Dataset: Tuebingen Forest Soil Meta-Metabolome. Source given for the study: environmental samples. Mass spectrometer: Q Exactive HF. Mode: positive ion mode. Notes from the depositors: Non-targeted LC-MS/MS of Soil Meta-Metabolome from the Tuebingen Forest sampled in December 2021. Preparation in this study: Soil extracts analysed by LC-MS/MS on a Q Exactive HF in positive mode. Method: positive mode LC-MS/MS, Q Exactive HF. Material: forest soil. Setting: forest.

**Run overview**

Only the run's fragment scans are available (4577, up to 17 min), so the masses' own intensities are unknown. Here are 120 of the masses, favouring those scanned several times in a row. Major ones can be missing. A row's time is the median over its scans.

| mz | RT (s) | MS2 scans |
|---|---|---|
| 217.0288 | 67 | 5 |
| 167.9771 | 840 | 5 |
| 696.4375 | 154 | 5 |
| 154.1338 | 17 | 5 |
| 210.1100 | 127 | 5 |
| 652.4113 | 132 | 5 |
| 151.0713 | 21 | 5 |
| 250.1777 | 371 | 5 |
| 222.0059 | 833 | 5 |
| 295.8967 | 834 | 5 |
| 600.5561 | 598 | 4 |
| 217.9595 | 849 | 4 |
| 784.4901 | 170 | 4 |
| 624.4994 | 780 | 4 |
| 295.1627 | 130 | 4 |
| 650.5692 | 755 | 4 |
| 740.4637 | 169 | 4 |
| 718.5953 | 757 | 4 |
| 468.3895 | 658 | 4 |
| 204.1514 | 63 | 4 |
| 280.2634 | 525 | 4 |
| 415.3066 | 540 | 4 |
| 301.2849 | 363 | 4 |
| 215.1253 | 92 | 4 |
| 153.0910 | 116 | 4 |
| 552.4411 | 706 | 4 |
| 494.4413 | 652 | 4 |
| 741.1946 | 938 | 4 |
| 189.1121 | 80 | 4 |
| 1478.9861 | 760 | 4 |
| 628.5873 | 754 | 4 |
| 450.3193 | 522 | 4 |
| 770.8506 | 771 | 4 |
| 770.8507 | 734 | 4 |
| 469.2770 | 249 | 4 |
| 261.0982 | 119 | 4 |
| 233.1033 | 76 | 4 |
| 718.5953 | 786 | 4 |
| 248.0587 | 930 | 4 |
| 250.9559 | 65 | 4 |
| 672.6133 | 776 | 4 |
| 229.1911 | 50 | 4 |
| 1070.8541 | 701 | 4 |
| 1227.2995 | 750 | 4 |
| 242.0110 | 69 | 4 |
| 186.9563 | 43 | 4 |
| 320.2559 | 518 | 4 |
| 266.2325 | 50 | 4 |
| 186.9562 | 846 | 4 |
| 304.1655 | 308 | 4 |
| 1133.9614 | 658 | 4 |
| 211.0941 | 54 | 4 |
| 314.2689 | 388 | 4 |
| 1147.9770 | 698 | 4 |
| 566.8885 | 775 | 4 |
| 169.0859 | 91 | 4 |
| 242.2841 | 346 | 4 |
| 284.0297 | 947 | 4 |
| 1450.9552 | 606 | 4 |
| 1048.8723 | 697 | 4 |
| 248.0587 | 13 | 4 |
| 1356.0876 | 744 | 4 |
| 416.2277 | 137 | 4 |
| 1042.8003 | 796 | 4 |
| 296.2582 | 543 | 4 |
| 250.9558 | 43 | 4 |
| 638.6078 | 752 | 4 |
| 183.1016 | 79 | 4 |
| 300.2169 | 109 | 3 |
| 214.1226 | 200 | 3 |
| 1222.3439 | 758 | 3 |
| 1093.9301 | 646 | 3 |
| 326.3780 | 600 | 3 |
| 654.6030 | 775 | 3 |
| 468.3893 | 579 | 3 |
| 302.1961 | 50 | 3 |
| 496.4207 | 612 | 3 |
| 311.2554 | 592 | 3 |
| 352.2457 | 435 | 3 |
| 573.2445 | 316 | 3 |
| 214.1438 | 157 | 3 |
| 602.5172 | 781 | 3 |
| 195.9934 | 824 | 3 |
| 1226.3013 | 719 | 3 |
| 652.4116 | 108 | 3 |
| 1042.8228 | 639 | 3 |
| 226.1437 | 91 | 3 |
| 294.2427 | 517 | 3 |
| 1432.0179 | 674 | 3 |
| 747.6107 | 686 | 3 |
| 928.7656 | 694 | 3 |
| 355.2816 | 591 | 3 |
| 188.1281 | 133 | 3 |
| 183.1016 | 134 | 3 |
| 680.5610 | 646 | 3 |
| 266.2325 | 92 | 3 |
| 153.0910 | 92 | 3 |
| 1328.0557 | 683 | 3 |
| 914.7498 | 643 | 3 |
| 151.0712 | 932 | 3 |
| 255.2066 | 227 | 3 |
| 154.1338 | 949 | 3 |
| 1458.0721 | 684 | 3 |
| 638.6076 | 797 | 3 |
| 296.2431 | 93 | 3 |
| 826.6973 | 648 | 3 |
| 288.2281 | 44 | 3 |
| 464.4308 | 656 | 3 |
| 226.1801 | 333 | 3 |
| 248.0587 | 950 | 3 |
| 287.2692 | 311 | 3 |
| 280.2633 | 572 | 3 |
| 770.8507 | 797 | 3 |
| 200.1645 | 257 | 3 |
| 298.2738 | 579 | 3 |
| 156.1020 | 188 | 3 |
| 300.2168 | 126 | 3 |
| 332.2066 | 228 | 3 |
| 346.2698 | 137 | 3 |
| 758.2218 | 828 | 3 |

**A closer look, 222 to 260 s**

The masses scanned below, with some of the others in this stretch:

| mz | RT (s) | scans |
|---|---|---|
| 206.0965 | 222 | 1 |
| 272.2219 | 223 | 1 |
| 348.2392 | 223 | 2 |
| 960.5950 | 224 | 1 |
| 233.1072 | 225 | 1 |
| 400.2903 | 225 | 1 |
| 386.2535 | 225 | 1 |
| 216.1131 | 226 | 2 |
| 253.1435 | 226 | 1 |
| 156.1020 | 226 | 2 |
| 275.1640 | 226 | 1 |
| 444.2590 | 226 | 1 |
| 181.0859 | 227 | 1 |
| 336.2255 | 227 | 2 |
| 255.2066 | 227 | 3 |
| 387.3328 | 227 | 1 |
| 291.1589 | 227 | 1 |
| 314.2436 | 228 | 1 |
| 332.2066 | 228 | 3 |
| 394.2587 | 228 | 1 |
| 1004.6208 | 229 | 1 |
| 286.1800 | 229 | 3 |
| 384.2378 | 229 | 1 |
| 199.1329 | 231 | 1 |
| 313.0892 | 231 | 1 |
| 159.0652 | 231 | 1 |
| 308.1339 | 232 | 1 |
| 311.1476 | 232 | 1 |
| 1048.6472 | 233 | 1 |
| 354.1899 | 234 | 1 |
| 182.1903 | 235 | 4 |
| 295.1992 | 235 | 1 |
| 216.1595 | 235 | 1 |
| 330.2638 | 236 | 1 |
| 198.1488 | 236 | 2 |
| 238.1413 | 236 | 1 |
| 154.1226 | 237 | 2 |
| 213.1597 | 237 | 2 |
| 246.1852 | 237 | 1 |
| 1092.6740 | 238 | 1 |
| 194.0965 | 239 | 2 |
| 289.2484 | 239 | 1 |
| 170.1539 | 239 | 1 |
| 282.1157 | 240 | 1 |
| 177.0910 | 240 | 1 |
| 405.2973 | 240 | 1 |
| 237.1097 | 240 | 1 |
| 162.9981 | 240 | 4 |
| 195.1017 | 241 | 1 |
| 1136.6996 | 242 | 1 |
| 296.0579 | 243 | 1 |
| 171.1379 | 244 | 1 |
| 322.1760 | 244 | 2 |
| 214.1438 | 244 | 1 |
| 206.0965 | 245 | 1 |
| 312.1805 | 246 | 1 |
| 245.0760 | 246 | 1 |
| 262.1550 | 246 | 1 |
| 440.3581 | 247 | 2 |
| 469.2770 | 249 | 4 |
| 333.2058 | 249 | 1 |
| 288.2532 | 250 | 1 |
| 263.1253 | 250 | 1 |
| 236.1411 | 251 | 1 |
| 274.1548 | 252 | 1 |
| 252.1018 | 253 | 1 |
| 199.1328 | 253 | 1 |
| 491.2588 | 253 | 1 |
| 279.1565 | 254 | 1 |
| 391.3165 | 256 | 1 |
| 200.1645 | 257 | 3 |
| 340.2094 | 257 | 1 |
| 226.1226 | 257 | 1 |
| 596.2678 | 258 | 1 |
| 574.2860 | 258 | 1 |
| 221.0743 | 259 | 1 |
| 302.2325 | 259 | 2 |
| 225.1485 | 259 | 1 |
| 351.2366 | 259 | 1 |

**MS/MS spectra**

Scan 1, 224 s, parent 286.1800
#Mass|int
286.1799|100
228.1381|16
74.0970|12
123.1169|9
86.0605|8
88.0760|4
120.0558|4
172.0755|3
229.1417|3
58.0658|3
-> Ion C18H24NO2+, likely [M+H]+ of C18H23NO2; structure open. Estimated probability 0.78.
Annotated peaks: 58.0658 C3H8N+ | 74.0970 C4H12N+ | 86.0605 C4H8NO+ | 88.0760 C4H10NO+ | 123.1169 C9H15+ | 172.0755 C11H10NO+ | 228.1381 C15H18NO+ | 286.1799 C18H24NO2+ precursor

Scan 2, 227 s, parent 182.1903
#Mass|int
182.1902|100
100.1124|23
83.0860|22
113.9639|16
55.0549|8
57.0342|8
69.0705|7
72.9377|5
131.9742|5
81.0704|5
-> Ion formula C12H24N+; adduct and structure open. Estimated probability 1.00.
Annotated peaks: 55.0549 C4H7+ | 69.0705 C5H9+ | 81.0704 C6H9+ | 83.0860 C6H11+ | 100.1124 C6H14N+ | 182.1902 C12H24N+ precursor

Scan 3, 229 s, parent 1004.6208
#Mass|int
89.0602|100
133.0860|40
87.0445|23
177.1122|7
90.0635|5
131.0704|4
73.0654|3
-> Likely OCCOCCOCCOCCOCCOCCOCCOCCOCCOCCOCCOCCOCCOCCOCCOCCOCCOCCOCCOCCOCCOCCO (C44H90O23, [M+NH4]+). Estimated probability 0.75.
Possible structures for C44H90O23 [M+NH4]+ (probability): OCCOCCOCCOCCOCCOCCOCCOCCOCCOCCOCCOCCOCCOCCOCCOCCOCCOCCOCCOCCOCCOCCO 0.75 | other 0.25
Annotated peaks: 87.0445 C4H7O2+ | 89.0602 C4H9O2+ | 133.0860 C6H13O3+ | 177.1122 C8H17O4+

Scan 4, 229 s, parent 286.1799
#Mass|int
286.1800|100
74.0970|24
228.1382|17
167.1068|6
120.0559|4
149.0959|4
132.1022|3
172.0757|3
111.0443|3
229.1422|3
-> Ion formula probably C18H24NO2+. Estimated probability 0.64.
Annotated peaks: 74.0970 C4H12N+ | 111.0443 C6H7O2+ | 132.1022 C6H14NO2+ | 149.0959 C10H13O+ | 167.1068 C10H15O2+ | 172.0757 C11H10NO+ | 228.1382 C15H18NO+ | 286.1800 C18H24NO2+ precursor

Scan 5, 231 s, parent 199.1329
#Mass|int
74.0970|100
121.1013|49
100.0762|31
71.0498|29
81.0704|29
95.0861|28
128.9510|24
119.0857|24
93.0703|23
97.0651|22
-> Ion C11H19O3+, likely [M+H]+ of C11H18O3; structure open. Estimated probability 0.88.
Annotated peaks: 71.0498 C4H7O+ | 81.0704 C6H9+ | 93.0703 C7H9+ | 95.0861 C7H11+ | 97.0651 C6H9O+ | 119.0857 C9H11+ | 121.1013 C9H13+

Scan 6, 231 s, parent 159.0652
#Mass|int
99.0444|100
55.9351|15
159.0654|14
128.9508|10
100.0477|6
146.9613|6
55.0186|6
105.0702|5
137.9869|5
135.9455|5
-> Ion formula probably C7H11O4+. The call may need more than this one scan. Estimated probability 0.74.
Possible structures for C7H10O4 [M+H]+ (probability): 4,6-dioxoheptanoic acid, CC(=O)CC(=O)CCC(=O)O 0.04 | 3,6-dioxoheptanoic acid, CC(=O)CCC(=O)CC(=O)O 0.04 | 3-methylidenehexanedioic acid, C=C(CCC(=O)O)CC(=O)O 0.03 | other 0.89
Annotated peaks: 55.0186 C3H3O+ | 99.0444 C5H7O2+ | 159.0654 C7H11O4+ precursor

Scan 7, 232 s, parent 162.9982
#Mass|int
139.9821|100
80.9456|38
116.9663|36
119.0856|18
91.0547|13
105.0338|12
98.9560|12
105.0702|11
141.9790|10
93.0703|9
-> Reads as inorganic or metal-containing ion. This scan alone may not settle the call. Estimated probability 0.78.

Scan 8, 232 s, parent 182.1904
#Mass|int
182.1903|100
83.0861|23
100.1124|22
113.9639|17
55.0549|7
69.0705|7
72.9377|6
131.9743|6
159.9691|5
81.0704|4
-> Ion formula C12H24N+; adduct and structure open. Estimated probability 1.00.
Annotated peaks: 55.0549 C4H7+ | 69.0705 C5H9+ | 81.0704 C6H9+ | 83.0861 C6H11+ | 100.1124 C6H14N+ | 182.1903 C12H24N+ precursor

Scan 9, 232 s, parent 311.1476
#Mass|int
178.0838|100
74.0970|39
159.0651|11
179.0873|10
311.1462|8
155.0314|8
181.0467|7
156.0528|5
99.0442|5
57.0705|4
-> Ion formula probably C16H23O6+. This scan alone may not settle the call. Estimated probability 0.52.
Annotated peaks: 99.0442 C5H7O2+ | 159.0651 C7H11O4+ | 311.1462 C16H23O6+ precursor

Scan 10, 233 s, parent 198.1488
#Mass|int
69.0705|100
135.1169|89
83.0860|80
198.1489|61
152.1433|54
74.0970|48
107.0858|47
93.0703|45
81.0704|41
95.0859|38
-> Ion formula C11H20NO2+; adduct and structure open. Estimated probability 1.00.
Annotated peaks: 69.0705 C5H9+ | 74.0970 C4H12N+ | 81.0704 C6H9+ | 83.0860 C6H11+ | 93.0703 C7H9+ | 95.0859 C7H11+ | 107.0858 C8H11+ | 135.1169 C10H15+ | 152.1433 C10H18N+ | 198.1489 C11H20NO2+ precursor

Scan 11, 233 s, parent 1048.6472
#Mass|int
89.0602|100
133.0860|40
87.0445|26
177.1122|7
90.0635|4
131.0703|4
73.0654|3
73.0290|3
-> [M+NH4]+ of C46H94O24; best candidate, uncertain: OCCOCCOCCOCCOCCOCCOCCOCCOCCOCCOCCOCCOCCOCCOCCOCCOCCOCCOCCOCCOCCOCCOCCO. Estimated probability 0.67.
Possible structures for C46H94O24 [M+NH4]+ (probability): OCCOCCOCCOCCOCCOCCOCCOCCOCCOCCOCCOCCOCCOCCOCCOCCOCCOCCOCCOCCOCCOCCOCCO 0.67 | other 0.33
Annotated peaks: 87.0445 C4H7O2+ | 89.0602 C4H9O2+ | 131.0703 C6H11O3+ | 133.0860 C6H13O3+ | 177.1122 C8H17O4+

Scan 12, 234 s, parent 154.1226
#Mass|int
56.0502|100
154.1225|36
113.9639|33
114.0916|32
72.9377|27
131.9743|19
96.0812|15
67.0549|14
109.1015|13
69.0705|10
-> [M+H-H2O]+ of C9H17NO2; a weak lead is gabapentin, NCC1(CC(=O)O)CCCCC1 or something close to it. Estimated probability 0.53.
Possible structures for C9H17NO2 [M+H-H2O]+ (probability): gabapentin, NCC1(CC(=O)O)CCCCC1 0.19 | other 0.81
Annotated peaks: 56.0502 C3H6N+ | 67.0549 C5H7+ | 69.0705 C5H9+ | 96.0812 C6H10N+ | 109.1015 C8H13+ | 114.0916 C6H12NO+ | 154.1225 C9H16NO+ precursor

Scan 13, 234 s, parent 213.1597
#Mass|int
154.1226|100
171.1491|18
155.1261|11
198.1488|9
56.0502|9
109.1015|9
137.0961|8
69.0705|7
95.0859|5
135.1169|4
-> Ion formula probably C11H21N2O2+. Estimated probability 0.84.
Annotated peaks: 56.0502 C3H6N+ | 69.0705 C5H9+ | 95.0859 C7H11+ | 109.1015 C8H13+ | 135.1169 C10H15+ | 137.0961 C9H13O+ | 154.1226 C9H16NO+ | 171.1491 C9H19N2O+

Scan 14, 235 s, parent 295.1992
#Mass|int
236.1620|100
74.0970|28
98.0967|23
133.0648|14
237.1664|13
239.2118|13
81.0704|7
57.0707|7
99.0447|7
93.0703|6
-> Small ions: 99.0447 C5H7O2+, 98.0967 C6H12N+, 93.0703 C7H9+, 81.0704 C6H9+, 74.0970 C4H12N+. No confident formula. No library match.

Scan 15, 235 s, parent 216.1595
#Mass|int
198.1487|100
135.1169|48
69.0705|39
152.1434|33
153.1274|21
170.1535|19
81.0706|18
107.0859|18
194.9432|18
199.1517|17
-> Appears at about the same time as scan 5, and the two masses fit one molecule, C11H18O3, as [M+H]+ there and [M+NH4]+ here. The ion is then C11H22NO3+.
Annotated peaks: 69.0705 C5H9+ | 81.0706 C6H9+ | 107.0859 C8H11+ | 135.1169 C10H15+ | 152.1434 C10H18N+ | 153.1274 C10H17O+ | 198.1487 C11H20NO2+

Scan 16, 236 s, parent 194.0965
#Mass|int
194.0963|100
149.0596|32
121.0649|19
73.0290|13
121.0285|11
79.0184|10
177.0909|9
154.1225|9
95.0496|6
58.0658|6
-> Small ions: 73.0290 C3H5O2+, 58.0658 C3H8N+. No confident formula. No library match.

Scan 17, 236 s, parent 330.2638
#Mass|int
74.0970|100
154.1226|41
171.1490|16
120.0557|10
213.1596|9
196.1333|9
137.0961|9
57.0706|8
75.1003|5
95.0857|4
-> Ion formula C18H36NO4+; adduct and structure open. Estimated probability 0.99.
Annotated peaks: 57.0706 C4H9+ | 95.0857 C7H11+ | 137.0961 C9H13O+ | 154.1226 C9H16NO+

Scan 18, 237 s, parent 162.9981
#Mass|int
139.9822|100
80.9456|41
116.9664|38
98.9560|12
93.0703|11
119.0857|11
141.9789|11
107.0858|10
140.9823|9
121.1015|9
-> Reads as inorganic or metal-containing ion. This scan alone may not settle the call. Estimated probability 0.78.

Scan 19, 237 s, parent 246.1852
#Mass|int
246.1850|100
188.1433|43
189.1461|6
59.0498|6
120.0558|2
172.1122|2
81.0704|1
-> Ion formula C16H24NO+; adduct and structure open. Estimated probability 0.99.
Annotated peaks: 59.0498 C3H7O+ | 172.1122 C12H14N+ | 188.1433 C13H18N+ | 246.1850 C16H24NO+ precursor

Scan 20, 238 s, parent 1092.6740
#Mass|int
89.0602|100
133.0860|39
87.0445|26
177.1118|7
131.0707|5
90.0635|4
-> Likely OCCOCCOCCOCCOCCOCCOCCOCCOCCOCCOCCOCCOCCOCCOCCOCCOCCOCCOCCOCCOCCOCCOCCOCCO (C48H98O25, [M+NH4]+). Estimated probability 0.71.
Possible structures for C48H98O25 [M+NH4]+ (probability): OCCOCCOCCOCCOCCOCCOCCOCCOCCOCCOCCOCCOCCOCCOCCOCCOCCOCCOCCOCCOCCOCCOCCOCCO 0.71 | other 0.29
Annotated peaks: 87.0445 C4H7O2+ | 89.0602 C4H9O2+ | 131.0707 C6H11O3+ | 133.0860 C6H13O3+ | 177.1118 C8H17O4+

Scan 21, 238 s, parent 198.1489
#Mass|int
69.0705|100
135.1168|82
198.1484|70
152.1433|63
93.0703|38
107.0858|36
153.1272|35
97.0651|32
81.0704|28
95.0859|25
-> Ion formula probably C11H20NO2+. Estimated probability 0.72.
Annotated peaks: 69.0705 C5H9+ | 81.0704 C6H9+ | 93.0703 C7H9+ | 95.0859 C7H11+ | 97.0651 C6H9O+ | 107.0858 C8H11+ | 135.1168 C10H15+ | 152.1433 C10H18N+ | 153.1272 C10H17O+ | 198.1484 C11H20NO2+ precursor

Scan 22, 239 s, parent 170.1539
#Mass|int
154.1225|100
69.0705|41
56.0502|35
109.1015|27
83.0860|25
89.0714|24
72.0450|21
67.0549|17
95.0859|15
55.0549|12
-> Ion C10H20NO+, likely [M+H]+ of C10H19NO; structure open. Estimated probability 0.83.
Annotated peaks: 55.0549 C4H7+ | 56.0502 C3H6N+ | 67.0549 C5H7+ | 69.0705 C5H9+ | 72.0450 C3H6NO+ | 83.0860 C6H11+ | 95.0859 C7H11+ | 109.1015 C8H13+ | 154.1225 C9H16NO+

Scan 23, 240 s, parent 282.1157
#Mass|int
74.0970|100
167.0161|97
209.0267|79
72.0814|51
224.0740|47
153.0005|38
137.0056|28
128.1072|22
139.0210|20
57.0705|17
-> Ion C14H20NO3S+, likely [M+H]+ of C14H19NO3S; structure open. Estimated probability 0.91.
Annotated peaks: 57.0705 C4H9+ | 72.0814 C4H10N+ | 74.0970 C4H12N+ | 128.1072 C7H14NO+ | 137.0056 C7H5OS+ | 139.0210 C7H7OS+ | 153.0005 C7H5O2S+ | 167.0161 C8H7O2S+ | 209.0267 C10H9O3S+ | 224.0740 C11H14NO2S+

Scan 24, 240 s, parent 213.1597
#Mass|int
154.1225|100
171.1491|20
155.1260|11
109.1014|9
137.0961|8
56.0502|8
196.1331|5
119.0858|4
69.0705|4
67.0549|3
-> Ion formula probably C11H21N2O2+. Estimated probability 0.84.
Annotated peaks: 56.0502 C3H6N+ | 109.1014 C8H13+ | 137.0961 C9H13O+ | 154.1225 C9H16NO+ | 171.1491 C9H19N2O+ | 196.1331 C11H18NO2+

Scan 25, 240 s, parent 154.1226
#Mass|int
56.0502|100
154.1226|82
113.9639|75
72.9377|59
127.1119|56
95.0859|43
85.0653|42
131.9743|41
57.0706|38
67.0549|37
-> Ion C9H16NO+, likely [M+H]+ of C9H15NO; structure open. Estimated probability 0.83.
Possible structures for C9H15NO [M+H]+ (probability): CCCCC(=O)CCCC#N (in silico) 0.12 | 7-methyl-5-oxooctanenitrile, CC(C)CC(=O)CCCC#N 0.04 | other 0.84
Annotated peaks: 56.0502 C3H6N+ | 57.0706 C4H9+ | 67.0549 C5H7+ | 85.0653 C5H9O+ | 95.0859 C7H11+ | 127.1119 C8H15O+ | 154.1226 C9H16NO+ precursor

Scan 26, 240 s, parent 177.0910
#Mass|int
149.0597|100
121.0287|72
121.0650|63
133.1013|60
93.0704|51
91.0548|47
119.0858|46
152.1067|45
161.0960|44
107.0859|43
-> Ion formula C11H13O2+; adduct and structure open. Estimated probability 0.96.
Annotated peaks: 91.0548 C7H7+ | 93.0704 C7H9+ | 107.0859 C8H11+ | 119.0858 C9H11+ | 121.0287 C7H5O2+ | 121.0650 C8H9O+ | 133.1013 C10H13+ | 149.0597 C9H9O2+

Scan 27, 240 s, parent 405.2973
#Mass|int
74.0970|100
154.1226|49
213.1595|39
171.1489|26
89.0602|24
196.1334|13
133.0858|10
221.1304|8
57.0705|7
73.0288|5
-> Small ions: 89.0602 C4H9O2+, 74.0970 C4H12N+, 73.0288 C3H5O2+, 57.0705 C4H9+. No confident formula. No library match.

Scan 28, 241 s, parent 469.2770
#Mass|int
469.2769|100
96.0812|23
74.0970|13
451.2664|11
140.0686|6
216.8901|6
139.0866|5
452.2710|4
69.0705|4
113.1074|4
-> [M+H]+ of C21H36N6O6; a weak lead is O=C(O)CCCCCNc1nc(NCCCCCC(=O)O)nc(NCCCCCC(=O)O)n1 or something close to it. Estimated probability 0.52.
Possible structures for C21H36N6O6 [M+H]+ (probability): O=C(O)CCCCCNc1nc(NCCCCCC(=O)O)nc(NCCCCCC(=O)O)n1 0.43 | other 0.57
Annotated peaks: 69.0705 C5H9+ | 74.0970 C4H12N+ | 96.0812 C6H10N+ | 113.1074 C6H13N2+ | 139.0866 C7H11N2O+ | 469.2769 C21H37N6O6+ precursor

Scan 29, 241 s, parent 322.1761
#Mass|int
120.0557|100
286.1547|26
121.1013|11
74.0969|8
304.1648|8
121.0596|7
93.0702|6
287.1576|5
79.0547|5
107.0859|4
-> Ion formula probably C16H24N3O4+. Estimated probability 0.75.
Annotated peaks: 74.0969 C4H12N+ | 79.0547 C6H7+ | 93.0702 C7H9+ | 120.0557 C6H6N3+ | 121.1013 C9H13+

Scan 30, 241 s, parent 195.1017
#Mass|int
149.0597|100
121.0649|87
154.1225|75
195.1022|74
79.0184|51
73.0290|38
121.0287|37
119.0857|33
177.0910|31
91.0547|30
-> Ion C11H15O3+, likely [M+H]+ of C11H14O3; structure open. Estimated probability 0.99.
Possible structures for C11H14O3 [M+H]+ (probability): Anisyl propionate, CCC(=O)OCc1ccc(OC)cc1 0.16 | CCOC(=O)C(O)Cc1ccccc1 0.08 | other 0.76
Annotated peaks: 73.0290 C3H5O2+ | 79.0184 C5H3O+ | 91.0547 C7H7+ | 119.0857 C9H11+ | 121.0287 C7H5O2+ | 121.0649 C8H9O+ | 149.0597 C9H9O2+ | 177.0910 C11H13O2+ | 195.1022 C11H15O3+ precursor

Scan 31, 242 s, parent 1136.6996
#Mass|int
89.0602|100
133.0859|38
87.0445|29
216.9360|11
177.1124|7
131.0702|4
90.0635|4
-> [M+NH4]+ of C50H102O26; best candidate, uncertain: OCCOCCOCCOCCOCCOCCOCCOCCOCCOCCOCCOCCOCCOCCOCCOCCOCCOCCOCCOCCOCCOCCOCCOCCOCCO. Estimated probability 0.66.
Possible structures for C50H102O26 [M+NH4]+ (probability): OCCOCCOCCOCCOCCOCCOCCOCCOCCOCCOCCOCCOCCOCCOCCOCCOCCOCCOCCOCCOCCOCCOCCOCCOCCO 0.66 | other 0.34
Annotated peaks: 87.0445 C4H7O2+ | 89.0602 C4H9O2+ | 133.0859 C6H13O3+ | 177.1124 C8H17O4+

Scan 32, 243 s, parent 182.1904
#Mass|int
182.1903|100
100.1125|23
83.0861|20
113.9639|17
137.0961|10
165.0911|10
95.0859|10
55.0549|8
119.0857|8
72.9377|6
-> Ion formula C12H24N+; adduct and structure open.

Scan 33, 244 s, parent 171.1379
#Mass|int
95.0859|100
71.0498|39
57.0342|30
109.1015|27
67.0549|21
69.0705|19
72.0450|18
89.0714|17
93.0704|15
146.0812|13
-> Ion formula C10H19O2+; adduct and structure open. Estimated probability 1.00.
Annotated peaks: 57.0342 C3H5O+ | 67.0549 C5H7+ | 69.0705 C5H9+ | 71.0498 C4H7O+ | 93.0704 C7H9+ | 95.0859 C7H11+ | 109.1015 C8H13+

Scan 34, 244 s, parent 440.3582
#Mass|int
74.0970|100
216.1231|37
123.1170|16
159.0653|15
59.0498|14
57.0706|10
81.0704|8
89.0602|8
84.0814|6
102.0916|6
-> Small ions: 123.1170 C9H15+, 102.0916 C5H12NO+, 89.0602 C4H9O2+, 84.0814 C5H10N+, 81.0704 C6H9+, 74.0970 C4H12N+. No confident formula. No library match.

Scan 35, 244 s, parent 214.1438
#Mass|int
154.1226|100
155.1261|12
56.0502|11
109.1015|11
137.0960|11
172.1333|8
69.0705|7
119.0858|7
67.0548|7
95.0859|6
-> Ion formula C11H20NO3+; adduct and structure open. Estimated probability 0.99.
Annotated peaks: 56.0502 C3H6N+ | 67.0548 C5H7+ | 69.0705 C5H9+ | 95.0859 C7H11+ | 109.1015 C8H13+ | 119.0858 C9H11+ | 137.0960 C9H13O+ | 154.1226 C9H16NO+ | 172.1333 C9H18NO2+

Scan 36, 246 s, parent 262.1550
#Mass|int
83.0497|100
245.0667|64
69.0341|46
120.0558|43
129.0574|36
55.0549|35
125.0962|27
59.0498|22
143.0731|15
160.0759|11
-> Ion C14H20N3O2+, likely [M+H]+ of C14H19N3O2; structure open. Estimated probability 0.76.
Possible structures for C14H19N3O2 [M+H]+ (probability): 1-[(3-propan-2-yloxyoxolan-3-yl)methyl]benzotriazole, CC(C)OC1(Cn2nnc3ccccc32)CCOC1 0.10 | other 0.90
Annotated peaks: 55.0549 C4H7+ | 59.0498 C3H7O+ | 69.0341 C4H5O+ | 83.0497 C5H7O+ | 120.0558 C6H6N3+ | 125.0962 C8H13O+ | 129.0574 C9H7N+• | 143.0731 C10H9N+• | 160.0759 C10H10NO+

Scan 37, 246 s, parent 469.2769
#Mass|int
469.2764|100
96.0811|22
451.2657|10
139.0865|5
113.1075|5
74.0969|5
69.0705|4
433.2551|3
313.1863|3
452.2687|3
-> Ion C21H37N6O6+, likely [M+H]+ of C21H36N6O6; structure open. Estimated probability 0.89.
Possible structures for C21H36N6O6 [M+H]+ (probability): O=C(O)CCCCCNc1nc(NCCCCCC(=O)O)nc(NCCCCCC(=O)O)n1 0.43 | other 0.57
Annotated peaks: 69.0705 C5H9+ | 74.0969 C4H12N+ | 96.0811 C6H10N+ | 113.1075 C6H13N2+ | 139.0865 C7H11N2O+ | 469.2764 C21H37N6O6+ precursor

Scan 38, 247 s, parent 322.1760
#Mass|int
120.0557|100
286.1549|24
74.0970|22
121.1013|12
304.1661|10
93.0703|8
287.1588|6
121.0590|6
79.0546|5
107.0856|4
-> Ion formula probably C16H24N3O4+. Estimated probability 0.75.
Annotated peaks: 74.0970 C4H12N+ | 79.0546 C6H7+ | 93.0703 C7H9+ | 107.0856 C8H11+ | 120.0557 C6H6N3+ | 121.1013 C9H13+ | 304.1661 C16H22N3O3+

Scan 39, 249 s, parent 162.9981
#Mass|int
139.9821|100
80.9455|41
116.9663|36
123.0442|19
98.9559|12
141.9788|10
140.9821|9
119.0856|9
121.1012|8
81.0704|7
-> Reads as inorganic or metal-containing ion. This scan alone may not settle the call. Estimated probability 0.78.

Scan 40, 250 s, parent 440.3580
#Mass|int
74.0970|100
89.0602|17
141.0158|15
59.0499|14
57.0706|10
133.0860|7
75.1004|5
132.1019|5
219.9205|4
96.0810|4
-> Ion formula probably C22H50NO7+. The call may need more than this one scan. Estimated probability 0.77.
Annotated peaks: 57.0706 C4H9+ | 59.0499 C3H7O+ | 89.0602 C4H9O2+ | 133.0860 C6H13O3+

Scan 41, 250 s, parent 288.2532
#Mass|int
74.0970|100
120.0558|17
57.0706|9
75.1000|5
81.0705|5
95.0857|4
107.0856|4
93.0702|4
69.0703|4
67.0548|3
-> Ion formula C16H34NO3+; adduct and structure open. Estimated probability 0.97.
Annotated peaks: 57.0706 C4H9+ | 81.0705 C6H9+ | 95.0857 C7H11+

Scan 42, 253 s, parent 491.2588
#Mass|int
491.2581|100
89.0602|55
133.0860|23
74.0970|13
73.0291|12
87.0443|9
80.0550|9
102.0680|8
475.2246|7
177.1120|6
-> This mass peaks at the same time as that of scan 28, and together they fit one molecule, C21H36N6O6, as [M+H]+ there and [M+Na]+ here. [M+Na]+ of C21H36N6O6; best candidate, uncertain: O=C(O)CCCCCNc1nc(NCCCCCC(=O)O)nc(NCCCCCC(=O)O)n1. This ion alone may not settle the call. Estimated probability 0.69.
Annotated peaks: 73.0291 C3H5O2+ | 74.0970 C4H12N+ | 87.0443 C4H7O2+ | 491.2581 C21H36N6NaO6+ precursor

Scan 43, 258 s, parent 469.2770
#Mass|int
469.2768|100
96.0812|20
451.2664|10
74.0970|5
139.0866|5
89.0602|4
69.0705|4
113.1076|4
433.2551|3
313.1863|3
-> Ion C21H37N6O6+, likely [M+H]+ of C21H36N6O6; structure open. Estimated probability 0.88. Class: Fatty Acyls.
Possible structures for C21H36N6O6 [M+H]+ (probability): O=C(O)CCCCCNc1nc(NCCCCCC(=O)O)nc(NCCCCCC(=O)O)n1 0.43 | other 0.57
Annotated peaks: 69.0705 C5H9+ | 74.0970 C4H12N+ | 96.0812 C6H10N+ | 113.1076 C6H13N2+ | 139.0866 C7H11N2O+ | 469.2768 C21H37N6O6+ precursor

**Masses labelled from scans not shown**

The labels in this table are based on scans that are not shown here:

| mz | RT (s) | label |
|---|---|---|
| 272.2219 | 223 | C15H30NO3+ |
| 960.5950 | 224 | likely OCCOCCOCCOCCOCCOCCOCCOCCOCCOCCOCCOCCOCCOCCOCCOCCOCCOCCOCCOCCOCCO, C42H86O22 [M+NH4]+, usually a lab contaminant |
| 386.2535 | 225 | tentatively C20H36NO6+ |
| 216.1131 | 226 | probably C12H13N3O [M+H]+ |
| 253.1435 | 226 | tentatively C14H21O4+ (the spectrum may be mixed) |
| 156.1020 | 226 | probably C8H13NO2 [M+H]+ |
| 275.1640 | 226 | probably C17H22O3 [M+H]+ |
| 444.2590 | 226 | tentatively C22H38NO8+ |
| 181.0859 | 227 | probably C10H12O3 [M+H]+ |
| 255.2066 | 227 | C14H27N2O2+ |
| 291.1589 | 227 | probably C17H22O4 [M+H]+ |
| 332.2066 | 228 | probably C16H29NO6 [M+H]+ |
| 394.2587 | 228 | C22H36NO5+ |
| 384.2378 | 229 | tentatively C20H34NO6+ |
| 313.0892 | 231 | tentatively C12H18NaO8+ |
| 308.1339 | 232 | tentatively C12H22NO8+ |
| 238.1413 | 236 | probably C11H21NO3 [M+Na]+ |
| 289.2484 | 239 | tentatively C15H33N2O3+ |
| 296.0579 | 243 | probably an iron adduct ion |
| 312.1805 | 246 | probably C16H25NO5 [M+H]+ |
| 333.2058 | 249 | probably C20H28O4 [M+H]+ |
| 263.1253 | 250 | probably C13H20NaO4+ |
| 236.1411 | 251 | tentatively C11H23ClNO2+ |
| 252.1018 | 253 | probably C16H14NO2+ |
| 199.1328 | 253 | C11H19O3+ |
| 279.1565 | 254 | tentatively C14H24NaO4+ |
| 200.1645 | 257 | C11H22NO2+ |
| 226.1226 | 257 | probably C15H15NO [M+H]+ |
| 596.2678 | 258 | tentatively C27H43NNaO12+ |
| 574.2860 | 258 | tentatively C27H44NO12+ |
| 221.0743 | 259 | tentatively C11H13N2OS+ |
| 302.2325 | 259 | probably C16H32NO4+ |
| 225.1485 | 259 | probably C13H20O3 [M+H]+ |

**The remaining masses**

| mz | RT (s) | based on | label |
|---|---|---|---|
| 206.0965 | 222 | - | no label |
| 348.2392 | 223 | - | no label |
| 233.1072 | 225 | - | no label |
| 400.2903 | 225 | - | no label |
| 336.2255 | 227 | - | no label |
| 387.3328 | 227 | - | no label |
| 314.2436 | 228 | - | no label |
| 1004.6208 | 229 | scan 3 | likely OCCOCCOCCOCCOCCOCCOCCOCCOCCOCCOCCOCCOCCOCCOCCOCCOCCOCCOCCOCCOCCOCCO, C44H90O23 [M+NH4]+, usually a lab contaminant |
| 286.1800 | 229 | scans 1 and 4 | probably C18H23NO2 [M+H]+ |
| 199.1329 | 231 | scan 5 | probably C11H18O3 [M+H]+ |
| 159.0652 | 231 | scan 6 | tentatively C7H11O4+ |
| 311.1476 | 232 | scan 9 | tentatively C16H23O6+ |
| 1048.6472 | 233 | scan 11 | tentatively OCCOCCOCCOCCOCCOCCOCCOCCOCCOCCOCCOCCOCCOCCOCCOCCOCCOCCOCCOCCOCCOCCOCCO, C46H94O24 [M+NH4]+, usually a lab contaminant |
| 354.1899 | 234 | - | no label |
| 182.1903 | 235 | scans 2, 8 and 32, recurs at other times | C12H24N+ (perhaps background, or a peak's tail) |
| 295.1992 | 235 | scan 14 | no label |
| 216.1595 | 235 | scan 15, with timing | probably [M+NH4]+ of the molecule that gives 199.1329 (C11H18O3) |
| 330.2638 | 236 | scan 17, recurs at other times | C18H36NO4+ (perhaps background, or a peak's tail) |
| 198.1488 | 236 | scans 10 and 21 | C11H20NO2+ |
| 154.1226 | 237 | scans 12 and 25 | tentatively gabapentin or an isomer, C9H17NO2 [M+H-H2O]+ |
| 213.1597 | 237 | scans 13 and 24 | tentatively C11H21N2O2+ |
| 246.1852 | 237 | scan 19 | C16H24NO+ |
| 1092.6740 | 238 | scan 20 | likely OCCOCCOCCOCCOCCOCCOCCOCCOCCOCCOCCOCCOCCOCCOCCOCCOCCOCCOCCOCCOCCOCCOCCOCCO, C48H98O25 [M+NH4]+, usually a lab contaminant |
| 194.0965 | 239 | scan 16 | no label |
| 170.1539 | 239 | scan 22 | probably C10H19NO [M+H]+ |
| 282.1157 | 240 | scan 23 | probably C14H19NO3S [M+H]+ |
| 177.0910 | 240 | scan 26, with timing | probably [M+H-H2O]+ of the molecule that gives 195.1017 (C11H14O3) |
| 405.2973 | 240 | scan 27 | no label |
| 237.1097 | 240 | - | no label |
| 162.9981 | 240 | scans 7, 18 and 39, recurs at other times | probably an inorganic or metal-containing ion (perhaps background, or a peak's tail) |
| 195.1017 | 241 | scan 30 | probably C11H14O3 [M+H]+ |
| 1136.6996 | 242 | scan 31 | tentatively OCCOCCOCCOCCOCCOCCOCCOCCOCCOCCOCCOCCOCCOCCOCCOCCOCCOCCOCCOCCOCCOCCOCCOCCOCCO, C50H102O26 [M+NH4]+, usually a lab contaminant |
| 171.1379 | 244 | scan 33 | C10H19O2+ |
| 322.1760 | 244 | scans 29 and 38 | tentatively C16H24N3O4+ |
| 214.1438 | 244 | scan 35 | C11H20NO3+ |
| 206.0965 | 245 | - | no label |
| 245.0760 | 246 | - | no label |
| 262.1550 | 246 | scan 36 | probably C14H19N3O2 [M+H]+ |
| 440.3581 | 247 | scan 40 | tentatively C22H50NO7+ |
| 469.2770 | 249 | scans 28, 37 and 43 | tentatively O=C(O)CCCCCNc1nc(NCCCCCC(=O)O)nc(NCCCCCC(=O)O)n1 or an isomer, C21H36N6O6 [M+H]+, usually a lab contaminant |
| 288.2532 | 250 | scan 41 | C16H34NO3+ |
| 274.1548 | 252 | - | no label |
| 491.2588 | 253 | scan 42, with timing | probably [M+Na]+ of the molecule that gives 469.2770 (C21H36N6O6), usually a lab contaminant |
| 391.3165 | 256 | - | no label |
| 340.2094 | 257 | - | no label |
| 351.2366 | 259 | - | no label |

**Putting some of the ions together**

- At 231 s, 2 masses probably come from one molecule, C11H18O3: 199.1329 [M+H]+ and 216.1595 [M+NH4]+.
- At 241 s, 2 masses probably come from one molecule, C11H14O3: 195.1017 [M+H]+ and 177.0910 [M+H-H2O]+.
- At 249 s, 2 masses probably come from one molecule, tentatively O=C(O)CCCCCNc1nc(NCCCCCC(=O)O)nc(NCCCCCC(=O)O)n1 or an isomer (C21H36N6O6), usually a lab contaminant: 469.2770 [M+H]+ and 491.2588 [M+Na]+.